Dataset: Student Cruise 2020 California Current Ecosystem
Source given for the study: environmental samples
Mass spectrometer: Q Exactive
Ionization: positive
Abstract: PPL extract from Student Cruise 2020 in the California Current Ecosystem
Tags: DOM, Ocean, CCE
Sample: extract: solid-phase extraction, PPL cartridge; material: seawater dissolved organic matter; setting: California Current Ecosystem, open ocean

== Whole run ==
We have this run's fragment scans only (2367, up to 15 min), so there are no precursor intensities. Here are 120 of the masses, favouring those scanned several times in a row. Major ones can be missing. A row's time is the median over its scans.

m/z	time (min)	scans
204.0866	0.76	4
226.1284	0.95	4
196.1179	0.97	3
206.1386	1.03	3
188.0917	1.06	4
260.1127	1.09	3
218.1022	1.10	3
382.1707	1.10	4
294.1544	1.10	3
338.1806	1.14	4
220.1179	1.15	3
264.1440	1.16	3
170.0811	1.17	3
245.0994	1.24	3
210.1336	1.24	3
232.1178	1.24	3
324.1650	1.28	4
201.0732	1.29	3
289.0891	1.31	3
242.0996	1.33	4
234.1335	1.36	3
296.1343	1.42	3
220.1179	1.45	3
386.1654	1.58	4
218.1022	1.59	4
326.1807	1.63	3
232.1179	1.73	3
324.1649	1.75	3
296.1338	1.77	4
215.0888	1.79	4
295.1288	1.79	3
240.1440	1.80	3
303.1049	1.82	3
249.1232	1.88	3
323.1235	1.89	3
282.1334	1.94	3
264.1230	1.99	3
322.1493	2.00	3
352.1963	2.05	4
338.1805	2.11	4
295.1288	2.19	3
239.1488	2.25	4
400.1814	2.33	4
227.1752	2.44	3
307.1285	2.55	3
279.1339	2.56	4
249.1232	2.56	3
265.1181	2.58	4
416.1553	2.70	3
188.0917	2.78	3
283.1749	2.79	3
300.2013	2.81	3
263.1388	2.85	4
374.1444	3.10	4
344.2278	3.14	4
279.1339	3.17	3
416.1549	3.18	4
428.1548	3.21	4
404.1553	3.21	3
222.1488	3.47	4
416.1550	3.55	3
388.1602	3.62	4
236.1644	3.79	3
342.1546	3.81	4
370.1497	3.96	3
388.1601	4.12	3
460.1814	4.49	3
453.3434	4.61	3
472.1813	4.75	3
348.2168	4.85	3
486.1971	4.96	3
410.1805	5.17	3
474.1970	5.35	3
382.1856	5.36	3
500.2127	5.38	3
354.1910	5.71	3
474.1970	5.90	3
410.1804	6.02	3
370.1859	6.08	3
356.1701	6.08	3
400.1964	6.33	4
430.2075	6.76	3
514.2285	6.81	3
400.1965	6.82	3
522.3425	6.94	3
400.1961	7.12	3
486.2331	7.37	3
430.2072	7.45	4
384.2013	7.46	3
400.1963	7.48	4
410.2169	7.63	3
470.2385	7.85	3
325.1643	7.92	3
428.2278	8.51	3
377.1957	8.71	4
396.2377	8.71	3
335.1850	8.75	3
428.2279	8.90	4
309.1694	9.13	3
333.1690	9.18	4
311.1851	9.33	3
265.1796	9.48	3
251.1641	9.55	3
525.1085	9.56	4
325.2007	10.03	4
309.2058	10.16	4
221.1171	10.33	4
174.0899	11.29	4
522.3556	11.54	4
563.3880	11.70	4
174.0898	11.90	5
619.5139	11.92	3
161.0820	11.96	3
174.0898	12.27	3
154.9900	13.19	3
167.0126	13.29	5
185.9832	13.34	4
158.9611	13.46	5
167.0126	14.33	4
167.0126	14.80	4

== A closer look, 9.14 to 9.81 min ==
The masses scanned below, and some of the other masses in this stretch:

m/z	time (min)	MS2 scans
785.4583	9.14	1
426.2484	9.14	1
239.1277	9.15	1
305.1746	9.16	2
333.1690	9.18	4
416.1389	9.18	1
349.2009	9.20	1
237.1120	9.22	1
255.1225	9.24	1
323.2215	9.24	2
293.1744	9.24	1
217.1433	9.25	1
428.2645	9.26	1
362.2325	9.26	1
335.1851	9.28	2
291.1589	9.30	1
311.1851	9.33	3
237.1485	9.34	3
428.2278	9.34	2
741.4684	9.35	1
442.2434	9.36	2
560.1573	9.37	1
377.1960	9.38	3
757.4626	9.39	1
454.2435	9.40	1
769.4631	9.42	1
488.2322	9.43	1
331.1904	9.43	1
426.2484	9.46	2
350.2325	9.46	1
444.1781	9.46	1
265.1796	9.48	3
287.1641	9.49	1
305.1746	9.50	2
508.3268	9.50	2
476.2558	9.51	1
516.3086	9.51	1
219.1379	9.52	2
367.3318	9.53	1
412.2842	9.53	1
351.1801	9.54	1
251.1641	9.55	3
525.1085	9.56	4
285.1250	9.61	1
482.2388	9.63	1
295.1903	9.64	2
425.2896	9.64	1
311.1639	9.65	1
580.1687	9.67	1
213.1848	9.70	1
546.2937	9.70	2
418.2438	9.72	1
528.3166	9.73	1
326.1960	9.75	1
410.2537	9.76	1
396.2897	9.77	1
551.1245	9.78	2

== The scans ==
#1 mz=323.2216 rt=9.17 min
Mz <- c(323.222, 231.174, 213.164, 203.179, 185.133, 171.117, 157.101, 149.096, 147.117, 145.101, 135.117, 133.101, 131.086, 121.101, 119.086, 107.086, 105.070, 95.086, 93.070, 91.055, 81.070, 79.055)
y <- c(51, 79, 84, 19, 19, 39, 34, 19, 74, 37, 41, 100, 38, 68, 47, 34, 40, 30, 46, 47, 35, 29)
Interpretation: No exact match. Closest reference: Dehydroepiandrosterone, CC12CCC3C(CC=C4CC(O)CCC43C)C1CCC2=O ([M+H]+ 289.2162), shifted by +34.0055 (+H2O2). Ion C19H31O4+, neutral C19H30O4. Treat the relationship as a lead only.

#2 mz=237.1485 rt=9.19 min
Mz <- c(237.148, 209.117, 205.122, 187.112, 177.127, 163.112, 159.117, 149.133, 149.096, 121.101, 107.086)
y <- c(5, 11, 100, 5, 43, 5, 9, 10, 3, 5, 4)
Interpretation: Ion C14H21O3+, likely [M+H]+ of C14H20O3; structure open. Estimated probability 0.91.

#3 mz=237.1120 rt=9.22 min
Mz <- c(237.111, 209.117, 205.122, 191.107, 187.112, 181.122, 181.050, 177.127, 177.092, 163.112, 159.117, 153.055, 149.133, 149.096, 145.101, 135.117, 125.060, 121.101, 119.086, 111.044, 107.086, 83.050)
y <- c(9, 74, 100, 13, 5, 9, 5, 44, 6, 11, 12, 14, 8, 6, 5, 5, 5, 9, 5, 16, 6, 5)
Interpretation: The ion is C13H17O4+. Estimated probability 0.99.

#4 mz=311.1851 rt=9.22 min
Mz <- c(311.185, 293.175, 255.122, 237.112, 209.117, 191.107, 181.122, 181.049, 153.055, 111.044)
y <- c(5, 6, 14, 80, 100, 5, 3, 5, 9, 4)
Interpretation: Ion C17H27O5+, likely [M+H]+ of C17H26O5; structure open. Estimated probability 0.83.

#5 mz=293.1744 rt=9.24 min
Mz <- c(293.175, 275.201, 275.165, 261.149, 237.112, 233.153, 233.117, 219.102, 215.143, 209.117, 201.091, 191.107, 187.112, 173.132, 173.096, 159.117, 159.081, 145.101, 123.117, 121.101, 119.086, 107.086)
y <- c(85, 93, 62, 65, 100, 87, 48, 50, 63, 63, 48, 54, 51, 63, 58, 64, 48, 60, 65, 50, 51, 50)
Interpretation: The ion is C17H25O4+. Estimated probability 0.99.

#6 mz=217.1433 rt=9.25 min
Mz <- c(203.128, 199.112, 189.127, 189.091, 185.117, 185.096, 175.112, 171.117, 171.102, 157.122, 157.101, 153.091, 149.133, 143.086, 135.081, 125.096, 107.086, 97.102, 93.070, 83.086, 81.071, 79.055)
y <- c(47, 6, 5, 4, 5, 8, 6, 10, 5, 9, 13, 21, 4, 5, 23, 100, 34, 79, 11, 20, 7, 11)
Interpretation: [M+H]+ of C11H20O4; best candidate, uncertain: Dimethyl azelate, COC(=O)CCCCCCCC(=O)OC. Estimated probability 0.70.
Ranked candidates for C11H20O4 [M+H]+:
Dimethyl azelate, COC(=O)CCCCCCCC(=O)OC: 0.70
10-Methoxy-10-oxodecanoic acid, COC(=O)CCCCCCCCC(=O)O: 0.04
other: 0.26

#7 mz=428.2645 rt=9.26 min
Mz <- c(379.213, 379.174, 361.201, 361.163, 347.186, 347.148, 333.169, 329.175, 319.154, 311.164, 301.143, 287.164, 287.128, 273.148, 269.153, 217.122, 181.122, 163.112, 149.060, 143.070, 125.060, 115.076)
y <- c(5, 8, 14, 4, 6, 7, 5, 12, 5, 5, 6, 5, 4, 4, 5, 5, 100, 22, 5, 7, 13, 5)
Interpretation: Ion C22H38NO7+, likely [M+NH4]+ of C22H34O7; structure open. Estimated probability 0.85.

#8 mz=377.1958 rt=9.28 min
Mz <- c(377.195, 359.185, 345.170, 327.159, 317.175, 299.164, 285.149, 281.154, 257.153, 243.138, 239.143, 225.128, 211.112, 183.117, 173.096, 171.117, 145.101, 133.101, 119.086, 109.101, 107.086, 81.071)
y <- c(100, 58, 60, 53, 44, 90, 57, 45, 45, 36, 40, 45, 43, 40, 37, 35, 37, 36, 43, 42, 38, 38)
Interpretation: Ion C21H29O6+, likely [M+H]+ of C21H28O6; structure open. Estimated probability 0.85.

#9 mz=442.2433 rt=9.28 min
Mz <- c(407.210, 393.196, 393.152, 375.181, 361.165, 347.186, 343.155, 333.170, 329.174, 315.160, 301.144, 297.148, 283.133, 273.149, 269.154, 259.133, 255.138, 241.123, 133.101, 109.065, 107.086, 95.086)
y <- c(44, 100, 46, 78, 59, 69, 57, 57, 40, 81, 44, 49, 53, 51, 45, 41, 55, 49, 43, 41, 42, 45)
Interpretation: Ion C22H36NO8+, likely [M+NH4]+ of C22H32O8; structure open. Estimated probability 0.94.

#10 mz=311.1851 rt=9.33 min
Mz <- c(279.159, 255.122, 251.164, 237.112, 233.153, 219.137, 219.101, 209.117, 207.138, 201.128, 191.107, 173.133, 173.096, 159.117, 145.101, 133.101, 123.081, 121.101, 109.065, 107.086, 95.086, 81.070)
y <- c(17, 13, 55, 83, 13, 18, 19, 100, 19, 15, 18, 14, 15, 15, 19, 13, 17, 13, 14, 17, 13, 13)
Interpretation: The ion is C17H27O5+. Estimated probability 0.98.

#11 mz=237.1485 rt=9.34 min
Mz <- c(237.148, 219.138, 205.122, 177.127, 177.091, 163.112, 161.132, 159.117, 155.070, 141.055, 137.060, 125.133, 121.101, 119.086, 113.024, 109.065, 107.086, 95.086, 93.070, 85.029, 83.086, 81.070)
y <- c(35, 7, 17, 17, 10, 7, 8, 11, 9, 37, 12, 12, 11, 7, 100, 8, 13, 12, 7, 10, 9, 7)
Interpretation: The ion is C14H21O3+. Estimated probability 1.00.

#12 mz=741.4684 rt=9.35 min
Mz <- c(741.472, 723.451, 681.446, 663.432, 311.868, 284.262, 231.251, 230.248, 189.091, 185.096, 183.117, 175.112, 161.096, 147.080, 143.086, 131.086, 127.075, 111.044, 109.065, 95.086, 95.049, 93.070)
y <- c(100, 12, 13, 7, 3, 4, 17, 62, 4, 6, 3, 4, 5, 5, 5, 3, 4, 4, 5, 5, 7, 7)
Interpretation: Best ion formula, uncertain: C42H65N2O9+. Estimated probability 0.57.
Ranked candidates for C42H64N2O9 [M+H]+:
pinnatoxin B, C=C1CCCC2=NCC(C)C(C)CC23CCC(C(N)C(=O)O)=CC3C2OC3(CC4CCCC5(CCC6(OC(CCC6(C)O)C1)O5)O4)CC(C)C(O)C2O3: 0.38
other: 0.62

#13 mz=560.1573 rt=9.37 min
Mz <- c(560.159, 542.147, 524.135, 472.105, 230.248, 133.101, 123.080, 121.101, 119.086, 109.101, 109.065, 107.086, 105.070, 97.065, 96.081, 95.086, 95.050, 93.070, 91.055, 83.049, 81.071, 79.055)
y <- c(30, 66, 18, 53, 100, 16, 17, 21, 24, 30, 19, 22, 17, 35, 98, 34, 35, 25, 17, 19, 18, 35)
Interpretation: By mass alone: 97.065 C6H9O+, 96.081 C6H10N+, 95.086 C7H11+, 95.050 C6H7O+, 79.055 C6H7+.

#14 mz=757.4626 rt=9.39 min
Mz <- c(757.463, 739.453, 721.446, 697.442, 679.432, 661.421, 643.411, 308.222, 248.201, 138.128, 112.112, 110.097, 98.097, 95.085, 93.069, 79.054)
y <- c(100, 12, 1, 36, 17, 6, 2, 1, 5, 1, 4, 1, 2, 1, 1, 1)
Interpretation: Ion C42H65N2O10+, likely [M+H]+ of C42H64N2O10; structure open. Estimated probability 0.72.
Ranked candidates for C42H64N2O10 [M+H]+:
CNCCNCC1(O)C2OC(=O)C=C2C2C(CC3(O)C2(C)CCC2C3(O)CC3CC(C(C)C4CCCC4)CCC4C(O)CCC2(C=O)C34OC(C)=O)C1O (in silico): 0.05
CNCCNCC1(O)C2OC(=O)C=C2C2C(CC3(OC(C)=O)C2(C)CCC2C3(O)CC3CC(C(C)C4CCCC4)CCC4C(O)CCC2(C=O)C34O)C1O (in silico): 0.03
CNCCNCC1(O)C2OC(=O)C=C2C2C(CC3(O)C2(C)CCC2C3(O)CC3CC(C(C)C4CCCC4)CCC4C(OC(C)=O)CCC2(C=O)C34O)C1O (in silico): 0.03
other: 0.89

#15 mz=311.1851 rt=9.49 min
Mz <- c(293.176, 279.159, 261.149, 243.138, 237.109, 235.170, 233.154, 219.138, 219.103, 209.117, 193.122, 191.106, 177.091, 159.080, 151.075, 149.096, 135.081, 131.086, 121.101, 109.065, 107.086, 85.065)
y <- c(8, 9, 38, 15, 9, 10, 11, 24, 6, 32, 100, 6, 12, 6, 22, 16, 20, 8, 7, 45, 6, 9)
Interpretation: The ion is C17H27O5+. Estimated probability 1.00.

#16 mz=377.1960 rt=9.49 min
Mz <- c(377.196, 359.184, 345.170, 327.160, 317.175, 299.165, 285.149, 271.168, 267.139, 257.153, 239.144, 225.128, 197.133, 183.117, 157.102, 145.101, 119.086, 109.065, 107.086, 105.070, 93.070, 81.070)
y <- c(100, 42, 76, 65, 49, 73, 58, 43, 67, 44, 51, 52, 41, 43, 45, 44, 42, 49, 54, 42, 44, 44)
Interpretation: The ion is C21H29O6+. Estimated probability 1.00.

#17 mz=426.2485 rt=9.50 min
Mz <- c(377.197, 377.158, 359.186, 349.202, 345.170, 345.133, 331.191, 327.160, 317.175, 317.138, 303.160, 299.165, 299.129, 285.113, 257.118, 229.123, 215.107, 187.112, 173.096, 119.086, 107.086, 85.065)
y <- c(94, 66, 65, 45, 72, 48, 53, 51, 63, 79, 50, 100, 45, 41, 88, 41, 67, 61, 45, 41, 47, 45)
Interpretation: Ion C22H36NO7+, likely [M+NH4]+ of C22H32O7; structure open. Estimated probability 0.97.

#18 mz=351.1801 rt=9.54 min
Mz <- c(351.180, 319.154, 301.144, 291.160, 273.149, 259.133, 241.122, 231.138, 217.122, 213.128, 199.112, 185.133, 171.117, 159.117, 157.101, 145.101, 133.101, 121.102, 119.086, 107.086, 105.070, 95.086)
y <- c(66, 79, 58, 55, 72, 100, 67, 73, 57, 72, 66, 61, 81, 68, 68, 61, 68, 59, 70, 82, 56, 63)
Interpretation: The ion is C19H27O6+. Estimated probability 0.95.

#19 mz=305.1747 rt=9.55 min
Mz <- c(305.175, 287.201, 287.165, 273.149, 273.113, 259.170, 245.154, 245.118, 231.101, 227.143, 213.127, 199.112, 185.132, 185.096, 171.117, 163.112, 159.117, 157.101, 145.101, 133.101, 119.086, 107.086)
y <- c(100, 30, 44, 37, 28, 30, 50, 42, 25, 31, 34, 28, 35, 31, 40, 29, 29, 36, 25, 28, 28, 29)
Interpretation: The ion is C18H25O4+. Estimated probability 1.00.

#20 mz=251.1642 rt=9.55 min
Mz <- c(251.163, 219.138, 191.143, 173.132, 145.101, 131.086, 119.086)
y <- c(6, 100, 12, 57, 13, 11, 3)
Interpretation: Ion C15H23O3+, likely [M+H]+ of C15H22O3; structure open. Estimated probability 0.96.
Ranked candidates for C15H22O3 [M+H]+:
C=C1C2CCC(C)(C)C1CCC(=O)C2C(=O)OC: 0.06
3-(2-adamantyl)-2-(methoxymethyl)prop-2-enoic acid, COCC(=CC1C2CC3CC(C2)CC1C3)C(=O)O: 0.04
other: 0.90

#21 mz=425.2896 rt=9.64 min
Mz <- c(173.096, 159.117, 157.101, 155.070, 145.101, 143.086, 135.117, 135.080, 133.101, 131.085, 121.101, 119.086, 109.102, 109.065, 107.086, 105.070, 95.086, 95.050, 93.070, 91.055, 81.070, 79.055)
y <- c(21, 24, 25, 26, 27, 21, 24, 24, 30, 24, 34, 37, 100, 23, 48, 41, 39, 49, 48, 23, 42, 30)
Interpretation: Ion C24H41O6+, likely [M+H]+ of C24H40O6; structure open. Estimated probability 0.89.

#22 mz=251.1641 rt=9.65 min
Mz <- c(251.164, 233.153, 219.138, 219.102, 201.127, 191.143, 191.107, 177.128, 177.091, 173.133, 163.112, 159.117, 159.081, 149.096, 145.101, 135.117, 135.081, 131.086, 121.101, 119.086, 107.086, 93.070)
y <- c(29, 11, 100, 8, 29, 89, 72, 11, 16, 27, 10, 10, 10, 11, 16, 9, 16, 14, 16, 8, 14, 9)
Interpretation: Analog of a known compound (CC(C(=O)O)=C1CCC2(C)CCC(=O)C(C)C2C1=O); mass difference -13.9793, +H2 -O. So [M+H]+ of C15H22O3. Probably a carbonyl reduced to CH2; the site is not known. The scaffold is a hypothesis.

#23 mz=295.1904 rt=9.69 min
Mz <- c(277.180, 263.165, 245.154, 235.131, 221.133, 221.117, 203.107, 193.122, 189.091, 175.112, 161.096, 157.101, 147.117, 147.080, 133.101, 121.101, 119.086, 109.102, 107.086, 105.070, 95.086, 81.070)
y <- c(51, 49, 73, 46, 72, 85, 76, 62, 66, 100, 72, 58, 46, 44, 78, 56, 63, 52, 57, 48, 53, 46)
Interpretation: The ion is C17H27O4+. Estimated probability 1.00.

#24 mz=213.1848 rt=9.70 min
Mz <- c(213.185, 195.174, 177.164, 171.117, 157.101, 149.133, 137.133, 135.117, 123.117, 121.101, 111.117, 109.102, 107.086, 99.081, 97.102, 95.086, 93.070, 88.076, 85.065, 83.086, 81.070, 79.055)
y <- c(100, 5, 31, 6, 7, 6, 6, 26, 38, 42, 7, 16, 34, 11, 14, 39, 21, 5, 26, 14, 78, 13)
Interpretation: Ion C13H25O2+, likely [M+H]+ of C13H24O2; structure open. Estimated probability 0.91.

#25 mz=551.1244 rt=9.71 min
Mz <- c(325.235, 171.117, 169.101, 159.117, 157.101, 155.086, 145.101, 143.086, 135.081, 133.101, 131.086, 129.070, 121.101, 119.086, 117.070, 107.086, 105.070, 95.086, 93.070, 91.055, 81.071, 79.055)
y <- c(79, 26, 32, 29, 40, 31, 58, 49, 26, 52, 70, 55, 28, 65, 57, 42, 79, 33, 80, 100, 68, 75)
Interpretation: Level 4: C21H27O17+.

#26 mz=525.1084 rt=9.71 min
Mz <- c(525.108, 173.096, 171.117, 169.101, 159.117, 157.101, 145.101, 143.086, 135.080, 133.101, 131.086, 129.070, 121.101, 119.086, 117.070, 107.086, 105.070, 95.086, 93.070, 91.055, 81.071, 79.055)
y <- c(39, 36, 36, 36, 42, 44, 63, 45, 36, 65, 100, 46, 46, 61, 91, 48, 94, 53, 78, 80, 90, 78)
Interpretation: Level 4: C19H25O17+.

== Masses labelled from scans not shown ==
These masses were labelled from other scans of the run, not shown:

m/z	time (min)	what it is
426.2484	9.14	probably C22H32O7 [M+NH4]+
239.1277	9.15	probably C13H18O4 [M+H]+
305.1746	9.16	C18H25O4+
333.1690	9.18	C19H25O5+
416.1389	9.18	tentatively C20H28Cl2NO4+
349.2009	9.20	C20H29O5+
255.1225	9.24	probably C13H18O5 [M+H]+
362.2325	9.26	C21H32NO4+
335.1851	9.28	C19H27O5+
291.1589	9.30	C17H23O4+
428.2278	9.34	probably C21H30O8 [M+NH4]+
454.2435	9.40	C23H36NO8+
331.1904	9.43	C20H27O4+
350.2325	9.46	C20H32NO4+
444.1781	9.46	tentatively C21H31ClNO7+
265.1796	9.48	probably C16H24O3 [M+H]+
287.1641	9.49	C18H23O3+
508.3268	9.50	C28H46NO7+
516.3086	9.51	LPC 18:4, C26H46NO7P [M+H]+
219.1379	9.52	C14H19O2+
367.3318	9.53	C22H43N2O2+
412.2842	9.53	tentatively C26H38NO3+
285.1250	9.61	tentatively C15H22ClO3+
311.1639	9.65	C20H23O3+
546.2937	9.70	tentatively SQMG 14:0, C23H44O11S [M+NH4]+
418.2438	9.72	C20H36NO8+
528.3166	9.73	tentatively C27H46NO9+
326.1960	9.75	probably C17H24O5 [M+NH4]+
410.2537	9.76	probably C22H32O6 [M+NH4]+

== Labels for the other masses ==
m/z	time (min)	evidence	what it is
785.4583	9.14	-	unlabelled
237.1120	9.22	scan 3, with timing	probably [M+H-H2O]+ of the molecule that gives 255.1225 (C13H18O5)
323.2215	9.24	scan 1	probably C19H30O4 [M+H]+
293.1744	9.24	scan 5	C17H25O4+
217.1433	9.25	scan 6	tentatively Dimethyl azelate, C11H20O4 [M+H]+
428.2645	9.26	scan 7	probably C22H34O7 [M+NH4]+
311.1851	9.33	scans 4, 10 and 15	probably C17H26O5 [M+H]+
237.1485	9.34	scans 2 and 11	probably C14H20O3 [M+H]+
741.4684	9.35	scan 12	tentatively C42H65N2O9+
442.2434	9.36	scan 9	probably C22H32O8 [M+NH4]+
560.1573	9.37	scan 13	unlabelled
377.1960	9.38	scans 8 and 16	probably C21H28O6 [M+H]+
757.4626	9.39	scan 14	probably C42H64N2O10 [M+H]+
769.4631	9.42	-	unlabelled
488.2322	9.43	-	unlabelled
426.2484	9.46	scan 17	probably C22H32O7 [M+NH4]+
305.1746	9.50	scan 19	C18H25O4+
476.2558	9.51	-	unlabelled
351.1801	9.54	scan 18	C19H27O6+
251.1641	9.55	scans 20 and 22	probably C15H22O3 [M+H]+
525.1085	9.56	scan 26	C19H25O17+
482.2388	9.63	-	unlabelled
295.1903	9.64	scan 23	C17H27O4+
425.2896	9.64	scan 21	probably C24H40O6 [M+H]+
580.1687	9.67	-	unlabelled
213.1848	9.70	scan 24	probably C13H24O2 [M+H]+
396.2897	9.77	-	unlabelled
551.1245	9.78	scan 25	C21H27O17+

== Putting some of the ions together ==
- At 9.24 min, 2 masses probably come from one molecule, C13H18O5: 255.1225 [M+H]+ and 237.1120 [M+H-H2O]+.